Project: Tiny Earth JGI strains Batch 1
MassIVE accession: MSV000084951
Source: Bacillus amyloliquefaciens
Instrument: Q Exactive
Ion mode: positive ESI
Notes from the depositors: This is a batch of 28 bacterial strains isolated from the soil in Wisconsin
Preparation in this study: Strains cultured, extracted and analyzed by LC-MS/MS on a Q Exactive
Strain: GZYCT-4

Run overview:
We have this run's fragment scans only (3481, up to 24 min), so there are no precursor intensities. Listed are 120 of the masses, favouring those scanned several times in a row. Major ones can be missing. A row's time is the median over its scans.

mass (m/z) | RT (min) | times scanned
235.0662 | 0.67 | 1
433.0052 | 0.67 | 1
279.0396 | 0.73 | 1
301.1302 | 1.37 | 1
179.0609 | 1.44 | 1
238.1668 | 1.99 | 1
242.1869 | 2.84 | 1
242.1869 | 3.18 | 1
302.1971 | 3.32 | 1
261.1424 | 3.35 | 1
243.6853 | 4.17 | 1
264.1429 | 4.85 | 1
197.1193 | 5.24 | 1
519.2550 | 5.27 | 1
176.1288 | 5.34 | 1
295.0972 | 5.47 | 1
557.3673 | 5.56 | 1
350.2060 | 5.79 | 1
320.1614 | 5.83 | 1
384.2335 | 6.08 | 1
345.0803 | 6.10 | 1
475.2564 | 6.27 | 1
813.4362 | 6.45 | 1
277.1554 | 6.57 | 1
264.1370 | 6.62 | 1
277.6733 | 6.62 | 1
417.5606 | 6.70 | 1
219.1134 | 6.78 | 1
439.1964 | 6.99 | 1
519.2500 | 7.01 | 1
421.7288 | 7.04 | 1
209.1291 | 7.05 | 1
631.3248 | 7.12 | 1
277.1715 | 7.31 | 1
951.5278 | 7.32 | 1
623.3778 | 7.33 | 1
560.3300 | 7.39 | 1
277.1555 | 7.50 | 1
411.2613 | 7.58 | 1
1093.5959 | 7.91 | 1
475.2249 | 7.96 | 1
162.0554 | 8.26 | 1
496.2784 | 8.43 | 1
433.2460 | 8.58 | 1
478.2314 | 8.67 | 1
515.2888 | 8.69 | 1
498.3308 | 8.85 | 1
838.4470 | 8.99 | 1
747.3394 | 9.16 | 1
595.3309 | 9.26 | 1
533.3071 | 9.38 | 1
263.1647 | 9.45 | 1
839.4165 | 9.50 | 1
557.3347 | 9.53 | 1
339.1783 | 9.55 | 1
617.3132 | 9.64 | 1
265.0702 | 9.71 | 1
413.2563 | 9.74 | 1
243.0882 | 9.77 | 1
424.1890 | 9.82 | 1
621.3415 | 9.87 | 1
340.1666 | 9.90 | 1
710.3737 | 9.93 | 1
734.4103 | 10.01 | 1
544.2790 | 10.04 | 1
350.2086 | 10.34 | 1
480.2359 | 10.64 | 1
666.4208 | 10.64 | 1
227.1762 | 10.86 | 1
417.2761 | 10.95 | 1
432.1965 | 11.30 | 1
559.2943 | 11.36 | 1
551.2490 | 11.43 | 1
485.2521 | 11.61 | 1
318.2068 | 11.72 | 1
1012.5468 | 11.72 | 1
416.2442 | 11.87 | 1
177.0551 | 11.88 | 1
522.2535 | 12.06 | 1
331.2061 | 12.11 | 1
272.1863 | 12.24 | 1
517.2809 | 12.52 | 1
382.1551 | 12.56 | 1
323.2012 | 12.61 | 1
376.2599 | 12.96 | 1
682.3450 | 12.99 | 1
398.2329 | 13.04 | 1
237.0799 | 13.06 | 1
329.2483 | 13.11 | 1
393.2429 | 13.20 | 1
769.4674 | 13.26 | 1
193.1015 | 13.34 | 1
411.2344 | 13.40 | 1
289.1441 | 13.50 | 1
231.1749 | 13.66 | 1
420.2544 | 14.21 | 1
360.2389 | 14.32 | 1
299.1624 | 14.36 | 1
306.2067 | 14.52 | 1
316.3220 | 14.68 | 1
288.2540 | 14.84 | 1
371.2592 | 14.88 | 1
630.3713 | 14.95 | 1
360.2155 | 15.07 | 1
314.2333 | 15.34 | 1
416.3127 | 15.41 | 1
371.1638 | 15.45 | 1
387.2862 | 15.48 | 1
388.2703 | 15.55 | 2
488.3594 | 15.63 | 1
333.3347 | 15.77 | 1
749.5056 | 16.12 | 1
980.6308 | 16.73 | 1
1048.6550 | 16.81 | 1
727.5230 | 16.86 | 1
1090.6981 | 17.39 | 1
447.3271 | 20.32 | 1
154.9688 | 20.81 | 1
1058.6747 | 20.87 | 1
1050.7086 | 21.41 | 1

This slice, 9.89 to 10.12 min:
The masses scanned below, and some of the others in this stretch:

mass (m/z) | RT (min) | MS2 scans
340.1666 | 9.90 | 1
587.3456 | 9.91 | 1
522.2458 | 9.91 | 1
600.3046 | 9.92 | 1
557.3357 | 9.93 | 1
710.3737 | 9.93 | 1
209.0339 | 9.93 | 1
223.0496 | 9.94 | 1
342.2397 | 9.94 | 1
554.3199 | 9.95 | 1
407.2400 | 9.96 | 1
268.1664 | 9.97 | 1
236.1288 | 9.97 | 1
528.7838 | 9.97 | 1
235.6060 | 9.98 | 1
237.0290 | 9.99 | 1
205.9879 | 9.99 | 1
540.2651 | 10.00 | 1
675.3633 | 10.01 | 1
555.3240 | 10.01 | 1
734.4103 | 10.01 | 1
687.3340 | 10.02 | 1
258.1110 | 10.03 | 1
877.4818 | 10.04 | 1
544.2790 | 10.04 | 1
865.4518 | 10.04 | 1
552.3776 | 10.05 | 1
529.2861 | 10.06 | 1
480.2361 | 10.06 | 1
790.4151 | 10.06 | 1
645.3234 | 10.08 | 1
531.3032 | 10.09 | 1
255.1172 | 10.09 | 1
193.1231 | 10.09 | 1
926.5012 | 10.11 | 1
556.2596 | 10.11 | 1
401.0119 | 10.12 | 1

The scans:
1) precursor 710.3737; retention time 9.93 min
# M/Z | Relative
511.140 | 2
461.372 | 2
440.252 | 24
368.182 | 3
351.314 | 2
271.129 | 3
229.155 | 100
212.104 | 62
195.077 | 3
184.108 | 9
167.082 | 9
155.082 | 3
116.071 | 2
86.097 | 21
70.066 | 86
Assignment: Ion C32H52N7O11+, likely [M+H]+ of C32H51N7O11; structure open. Likely class: Peptidomimetics.
Peaks: m/z 70.066 C4H8N+; m/z 86.097 C5H12N+; m/z 167.082 C8H11N2O2+; m/z 184.108 C8H14N3O2+; m/z 212.104 C9H14N3O3+; m/z 229.155 C11H21N2O3+

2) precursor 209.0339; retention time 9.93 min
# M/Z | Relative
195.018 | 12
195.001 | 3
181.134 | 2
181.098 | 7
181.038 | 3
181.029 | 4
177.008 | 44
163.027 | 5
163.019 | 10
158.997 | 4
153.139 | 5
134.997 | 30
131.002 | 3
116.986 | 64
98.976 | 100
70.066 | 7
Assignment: Reads as calcium adduct ion (CaC5H13O6+).

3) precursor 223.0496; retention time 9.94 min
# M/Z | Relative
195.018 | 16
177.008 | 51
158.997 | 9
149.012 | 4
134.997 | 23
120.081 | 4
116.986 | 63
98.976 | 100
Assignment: Reads as calcium adduct ion (CaC6H15O6+).

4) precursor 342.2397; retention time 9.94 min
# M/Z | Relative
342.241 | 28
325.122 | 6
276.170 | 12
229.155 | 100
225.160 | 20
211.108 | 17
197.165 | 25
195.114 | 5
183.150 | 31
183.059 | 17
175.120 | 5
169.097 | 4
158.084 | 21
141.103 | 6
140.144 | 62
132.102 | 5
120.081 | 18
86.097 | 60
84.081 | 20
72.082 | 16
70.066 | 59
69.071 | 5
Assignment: Ion C17H32N3O4+, likely [M+H]+ of C17H31N3O4; structure open. Likely class: Carboxylic acids and derivatives.
Peaks: m/z 69.071 C5H9+; m/z 70.066 C4H8N+; m/z 72.082 C4H10N+; m/z 84.081 C5H10N+; m/z 86.097 C5H12N+; m/z 120.081 C8H10N+; m/z 132.102 C6H14NO2+; m/z 140.144 C9H18N+; m/z 141.103 C7H13N2O+; m/z 158.084 C10H10N2+•; m/z 169.097 C8H13N2O2+ loss of C9H19NO2; m/z 183.150 C10H19N2O+ loss of C7H13NO3; m/z 195.114 C10H15N2O2+ loss of C7H17NO2; m/z 197.165 C11H21N2O+ loss of C6H11NO3; m/z 211.108 C10H15N2O3+ loss of C7H17NO; m/z 225.160 C12H21N2O2+ loss of C5H11NO2; m/z 229.155 C11H21N2O3+ loss of C6H11NO; m/z 342.241 C17H32N3O4+ (precursor)

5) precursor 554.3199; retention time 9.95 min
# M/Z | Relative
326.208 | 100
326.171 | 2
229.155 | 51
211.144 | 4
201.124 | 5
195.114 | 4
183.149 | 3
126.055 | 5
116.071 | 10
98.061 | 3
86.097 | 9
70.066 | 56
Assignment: Ion C26H44N5O8+, likely [M+H]+ of C26H43N5O8; structure open. Likely class: Polypeptides.
Peaks: m/z 70.066 C4H8N+; m/z 86.097 C5H12N+; m/z 116.071 C5H10NO2+; m/z 126.055 C6H8NO2+; m/z 201.124 C9H17N2O3+; m/z 229.155 C11H21N2O3+; m/z 326.208 C16H28N3O4+
Ranked candidates for C26H43N5O8 [M+H]+: CCC(C)C(NC(=O)C1CCCN1C(=O)C1CCCN1C(=O)C(NC(=O)C(N)CC(=O)O)C(C)CC)C(=O)O (in silico) (0.11); not listed (0.89)

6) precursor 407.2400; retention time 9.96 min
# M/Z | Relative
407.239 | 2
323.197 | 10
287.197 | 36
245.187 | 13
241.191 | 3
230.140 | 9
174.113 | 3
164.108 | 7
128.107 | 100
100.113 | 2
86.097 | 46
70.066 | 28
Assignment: Mass differences fit C6H10O5 to 245.187. Formula candidates: C18H35N2O8+ 0.54. If C18H35N2O8+: peaks explained: 323.197 C17H27N2O4+, 287.197 C14H27N2O4+, 245.187 C12H25N2O3+, 230.140 C11H20NO4+, 164.108 C10H14NO+, 128.107 C7H14NO+, 86.097 C5H12N+, 70.066 C4H8N+. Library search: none.

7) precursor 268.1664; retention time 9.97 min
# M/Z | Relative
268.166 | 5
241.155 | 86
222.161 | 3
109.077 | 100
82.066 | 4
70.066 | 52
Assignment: Ion C13H22N3O3+, likely [M+H]+ of C13H21N3O3; structure open. Likely class: Carboxylic acids and derivatives.
Peaks: m/z 70.066 C4H8N+ loss of C9H14N2O3; m/z 82.066 C5H8N+ loss of C8H14N2O3; m/z 109.077 C6H9N2+ loss of C7H13NO3; m/z 241.155 C12H21N2O3+ loss of HCN; m/z 268.166 C13H22N3O3+ (precursor)
Ranked candidates for C13H21N3O3 [M+H]+: CC(C)CC(NC(=O)C1CCCN1CC#N)C(=O)O (in silico) (0.13); not listed (0.87)

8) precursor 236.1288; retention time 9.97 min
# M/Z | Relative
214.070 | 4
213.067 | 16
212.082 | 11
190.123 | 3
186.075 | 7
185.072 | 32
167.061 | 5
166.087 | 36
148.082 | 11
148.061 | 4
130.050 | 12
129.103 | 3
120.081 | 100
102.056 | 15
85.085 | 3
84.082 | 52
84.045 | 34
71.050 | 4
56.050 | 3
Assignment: Tentatively Phe-C4:0, CCCC(=O)NC(Cc1ccccc1)C(=O)O or a related isomer (C13H17NO3, [M+H]+). This spectrum alone may not be enough to confirm it.
Peaks: m/z 84.045 C4H6NO+ loss of C9H12O2; m/z 84.082 C5H10N+ loss of C8H8O3; m/z 102.056 C4H8NO2+ loss of C9H10O; m/z 120.081 C8H10N+ loss of C5H8O3; m/z 130.050 C5H8NO3+ loss of C8H10; m/z 166.087 C9H12NO2+ loss of C4H6O
Ranked candidates for C13H17NO3 [M+H]+: Phe-C4:0, CCCC(=O)NC(Cc1ccccc1)C(=O)O (0.38); 2-(2-methylpropanoylamino)-3-phenylpropanoic acid, CC(C)C(=O)NC(Cc1ccccc1)C(=O)O (0.13); not listed (0.49)

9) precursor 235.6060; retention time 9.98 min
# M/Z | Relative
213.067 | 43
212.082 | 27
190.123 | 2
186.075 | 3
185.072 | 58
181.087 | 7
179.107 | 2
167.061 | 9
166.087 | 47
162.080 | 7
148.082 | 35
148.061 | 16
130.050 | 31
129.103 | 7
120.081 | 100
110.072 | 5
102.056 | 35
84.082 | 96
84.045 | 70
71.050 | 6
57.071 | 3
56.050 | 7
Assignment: Formula: undetermined. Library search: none.

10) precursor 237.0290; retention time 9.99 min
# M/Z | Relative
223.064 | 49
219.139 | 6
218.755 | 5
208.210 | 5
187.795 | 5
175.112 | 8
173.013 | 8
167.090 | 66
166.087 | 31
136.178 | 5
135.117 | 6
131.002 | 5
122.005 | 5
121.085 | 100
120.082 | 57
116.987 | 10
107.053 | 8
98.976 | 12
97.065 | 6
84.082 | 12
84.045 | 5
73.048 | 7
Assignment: Formula: undetermined. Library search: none.

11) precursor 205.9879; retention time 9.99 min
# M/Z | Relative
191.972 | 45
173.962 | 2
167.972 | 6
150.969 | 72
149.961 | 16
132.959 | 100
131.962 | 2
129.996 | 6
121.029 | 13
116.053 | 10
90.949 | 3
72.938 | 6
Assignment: Likely inorganic or metal-containing ion.

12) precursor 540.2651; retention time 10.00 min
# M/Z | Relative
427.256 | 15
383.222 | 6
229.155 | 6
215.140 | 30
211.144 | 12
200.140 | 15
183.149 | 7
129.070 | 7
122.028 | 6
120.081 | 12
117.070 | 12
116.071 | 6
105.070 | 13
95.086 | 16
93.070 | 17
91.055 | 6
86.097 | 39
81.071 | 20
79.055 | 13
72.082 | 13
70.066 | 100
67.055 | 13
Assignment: By mass alone: 129.070 C10H9+, 120.081 C8H10N+, 117.070 C9H9+, 116.071 C5H10NO2+, 105.070 C8H9+, 95.086 C7H11+, 93.070 C7H9+, 91.055 C7H7+, 86.097 C5H12N+, 81.071 C6H9+, 79.055 C6H7+. Possible markers: 86.097 (leucine or isoleucine immonium). Formula: undetermined. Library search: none.

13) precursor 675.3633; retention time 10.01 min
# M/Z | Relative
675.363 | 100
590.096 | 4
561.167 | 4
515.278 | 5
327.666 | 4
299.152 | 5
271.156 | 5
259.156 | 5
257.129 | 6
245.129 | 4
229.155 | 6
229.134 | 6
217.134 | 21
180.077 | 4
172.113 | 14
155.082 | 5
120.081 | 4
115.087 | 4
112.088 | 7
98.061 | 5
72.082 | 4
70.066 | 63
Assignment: By mass alone: 172.113 C12H14N+, 155.082 C7H11N2O2+, 120.081 C8H10N+, 115.087 C5H11N2O+, 112.088 C5H10N3+, 98.061 C5H8NO+. Formula: undetermined. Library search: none.

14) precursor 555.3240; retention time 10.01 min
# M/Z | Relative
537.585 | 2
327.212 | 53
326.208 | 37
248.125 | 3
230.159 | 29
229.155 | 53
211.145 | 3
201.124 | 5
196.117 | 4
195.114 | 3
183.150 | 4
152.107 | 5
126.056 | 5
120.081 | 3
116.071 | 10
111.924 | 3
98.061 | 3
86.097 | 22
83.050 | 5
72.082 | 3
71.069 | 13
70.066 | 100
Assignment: Ion C26H44N5O8+, likely [M+H]+ of C26H43N5O8; structure open. Likely class: Polypeptides. The selected precursor is its M+1 isotope peak.

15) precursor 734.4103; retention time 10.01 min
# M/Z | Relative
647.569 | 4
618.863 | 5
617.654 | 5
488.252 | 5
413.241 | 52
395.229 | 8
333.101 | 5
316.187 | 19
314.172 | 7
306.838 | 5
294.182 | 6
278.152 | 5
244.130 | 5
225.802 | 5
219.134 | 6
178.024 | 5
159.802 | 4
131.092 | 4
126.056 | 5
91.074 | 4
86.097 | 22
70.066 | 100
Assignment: Best ion formula, uncertain: C35H56N7O10+.
Peaks: m/z 70.066 C4H8N+; m/z 86.097 C5H12N+; m/z 126.056 C6H8NO2+; m/z 219.134 C9H19N2O4+; m/z 244.130 C10H18N3O4+; m/z 294.182 C15H24N3O3+; m/z 314.172 C14H24N3O5+; m/z 316.187 C14H26N3O5+; m/z 333.101 C6H17N6O10+

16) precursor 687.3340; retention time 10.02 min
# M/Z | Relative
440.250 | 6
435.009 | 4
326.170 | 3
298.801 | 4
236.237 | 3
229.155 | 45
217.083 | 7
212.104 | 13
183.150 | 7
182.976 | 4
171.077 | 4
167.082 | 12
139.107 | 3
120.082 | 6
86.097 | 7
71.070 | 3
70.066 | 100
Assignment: Best ion formula, uncertain: C28H47N8O12+.
Peaks: m/z 70.066 C4H8N+; m/z 86.097 C5H12N+; m/z 120.082 C8H10N+; m/z 167.082 C8H11N2O2+; m/z 183.150 C10H19N2O+; m/z 212.104 C9H14N3O3+; m/z 217.083 C8H13N2O5+; m/z 229.155 C11H21N2O3+; m/z 440.250 C19H38NO10+

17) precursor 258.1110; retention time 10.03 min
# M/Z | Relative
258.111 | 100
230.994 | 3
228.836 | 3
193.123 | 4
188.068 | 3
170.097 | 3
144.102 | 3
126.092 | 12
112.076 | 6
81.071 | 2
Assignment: Elutes with scan 8, and together they fit one molecule, C13H17NO3, as [M+H]+ there and [M+Na]+ here. [M+Na]+ of C13H17NO3; probably Phe-C4:0, CCCC(=O)NC(Cc1ccccc1)C(=O)O or a near isomer. Likely class: Carboxylic acids and derivatives. This ion alone may not settle the call.
Peaks: m/z 81.071 C6H9+ loss of C7H8NNaO3; m/z 112.076 C6H10NO+ loss of C7H7NaO2; m/z 126.092 C7H12NO+ loss of C6H5NaO2; m/z 144.102 C7H14NO2+ loss of C6H3NaO; m/z 170.097 C12H12N+; m/z 188.068 C9H11NNaO2+ loss of C4H6O; m/z 193.123 C12H17O2+ loss of CNNaO; m/z 258.111 C13H17NNaO3+ (precursor)

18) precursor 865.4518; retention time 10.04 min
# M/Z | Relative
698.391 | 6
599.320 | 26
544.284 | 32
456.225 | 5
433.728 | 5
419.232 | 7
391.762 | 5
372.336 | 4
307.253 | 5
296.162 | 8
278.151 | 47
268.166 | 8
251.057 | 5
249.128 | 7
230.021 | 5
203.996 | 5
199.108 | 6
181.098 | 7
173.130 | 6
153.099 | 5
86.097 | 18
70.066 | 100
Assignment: Best ion formula, uncertain: C40H65N8O11S+.
Peaks: m/z 70.066 C4H8N+; m/z 86.097 C5H12N+; m/z 173.130 C8H17N2O2+; m/z 203.996 C6H6NO5S+; m/z 268.166 C13H22N3O3+; m/z 278.151 C14H20N3O3+; m/z 296.162 C14H22N3O4+; m/z 307.253 C14H35N4OS+

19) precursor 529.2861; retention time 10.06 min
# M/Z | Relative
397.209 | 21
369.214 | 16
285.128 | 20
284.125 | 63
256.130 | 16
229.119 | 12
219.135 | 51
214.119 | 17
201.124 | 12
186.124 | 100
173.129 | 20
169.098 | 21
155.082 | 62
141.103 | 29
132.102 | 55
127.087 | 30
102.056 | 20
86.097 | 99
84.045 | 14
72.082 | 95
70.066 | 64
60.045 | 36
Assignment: By mass alone: 173.129 C8H17N2O2+, 169.098 C8H13N2O2+, 155.082 C7H11N2O2+, 141.103 C7H13N2O+, 132.102 C6H14NO2+, 127.087 C6H11N2O+, 102.056 C4H8NO2+, 86.097 C5H12N+. Possible markers: 86.097 (leucine or isoleucine immonium). Formula: undetermined. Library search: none.

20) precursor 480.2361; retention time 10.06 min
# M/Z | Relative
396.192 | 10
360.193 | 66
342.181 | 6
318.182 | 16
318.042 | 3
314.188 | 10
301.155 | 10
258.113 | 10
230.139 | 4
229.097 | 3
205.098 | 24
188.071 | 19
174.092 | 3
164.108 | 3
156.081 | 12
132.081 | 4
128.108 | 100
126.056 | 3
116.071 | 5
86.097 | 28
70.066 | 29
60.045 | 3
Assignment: Mass differences fit C6H10O5 to 318.182. By mass alone: 156.081 C11H10N+, 128.108 C7H14NO+. Formula: undetermined. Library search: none.

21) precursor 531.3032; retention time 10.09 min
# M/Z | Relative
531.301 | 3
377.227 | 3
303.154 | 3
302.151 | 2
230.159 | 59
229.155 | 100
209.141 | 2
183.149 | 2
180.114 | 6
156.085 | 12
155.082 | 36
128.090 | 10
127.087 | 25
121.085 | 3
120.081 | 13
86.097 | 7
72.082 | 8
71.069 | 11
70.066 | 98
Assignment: Best ion formula, uncertain: C27H40N5O6+. Likely class: Polypeptides. The selected precursor is its M+1 isotope peak.

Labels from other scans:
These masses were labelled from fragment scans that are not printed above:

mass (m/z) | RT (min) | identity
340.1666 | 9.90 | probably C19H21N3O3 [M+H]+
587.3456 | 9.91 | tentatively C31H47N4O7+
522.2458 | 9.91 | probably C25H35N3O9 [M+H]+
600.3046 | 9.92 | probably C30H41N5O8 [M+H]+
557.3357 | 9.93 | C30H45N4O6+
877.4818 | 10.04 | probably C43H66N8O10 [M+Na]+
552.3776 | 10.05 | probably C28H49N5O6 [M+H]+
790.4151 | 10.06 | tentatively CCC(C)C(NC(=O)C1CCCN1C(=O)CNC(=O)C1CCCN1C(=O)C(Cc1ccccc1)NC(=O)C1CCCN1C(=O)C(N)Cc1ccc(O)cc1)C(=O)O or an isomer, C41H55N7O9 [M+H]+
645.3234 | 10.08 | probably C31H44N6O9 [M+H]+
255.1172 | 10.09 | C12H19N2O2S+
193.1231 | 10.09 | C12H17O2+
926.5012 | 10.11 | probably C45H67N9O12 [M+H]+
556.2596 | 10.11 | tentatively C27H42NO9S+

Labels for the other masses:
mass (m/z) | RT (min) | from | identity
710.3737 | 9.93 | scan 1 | probably C32H51N7O11 [M+H]+
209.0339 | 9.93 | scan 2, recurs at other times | probably a calcium adduct ion (perhaps background, or a peak's tail)
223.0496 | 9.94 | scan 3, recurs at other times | probably a calcium adduct ion (perhaps background, or a peak's tail)
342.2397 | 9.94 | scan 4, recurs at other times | probably C17H31N3O4 [M+H]+ (perhaps background, or a peak's tail)
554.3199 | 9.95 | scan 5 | probably C26H43N5O8 [M+H]+
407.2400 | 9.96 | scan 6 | no label
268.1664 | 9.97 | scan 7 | probably C13H21N3O3 [M+H]+
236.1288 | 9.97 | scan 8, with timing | probably [M+H]+ of the molecule that gives 258.1110 (likely Phe-C4:0 or an isomer)
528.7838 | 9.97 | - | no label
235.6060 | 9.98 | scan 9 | no label
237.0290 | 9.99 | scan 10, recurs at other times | no label (perhaps background, or a peak's tail)
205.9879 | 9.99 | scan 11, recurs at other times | probably an inorganic or metal-containing ion (perhaps background, or a peak's tail)
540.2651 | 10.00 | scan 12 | no label
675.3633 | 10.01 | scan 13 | no label
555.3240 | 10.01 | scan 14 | perhaps an isotope peak of C26H44N5O8+
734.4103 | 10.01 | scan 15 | tentatively C35H56N7O10+
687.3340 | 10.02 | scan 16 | tentatively C28H47N8O12+
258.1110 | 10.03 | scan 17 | likely Phe-C4:0 or an isomer, C13H17NO3 [M+Na]+
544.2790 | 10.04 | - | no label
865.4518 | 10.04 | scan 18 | tentatively C40H65N8O11S+
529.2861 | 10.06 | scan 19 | no label
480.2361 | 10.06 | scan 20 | no label
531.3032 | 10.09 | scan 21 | perhaps an isotope peak of C27H40N5O6+
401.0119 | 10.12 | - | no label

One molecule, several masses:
- At 10.03 min, 2 masses probably come from one molecule, likely Phe-C4:0 or an isomer (C13H17NO3): 258.1110 [M+Na]+ and 236.1288 [M+H]+.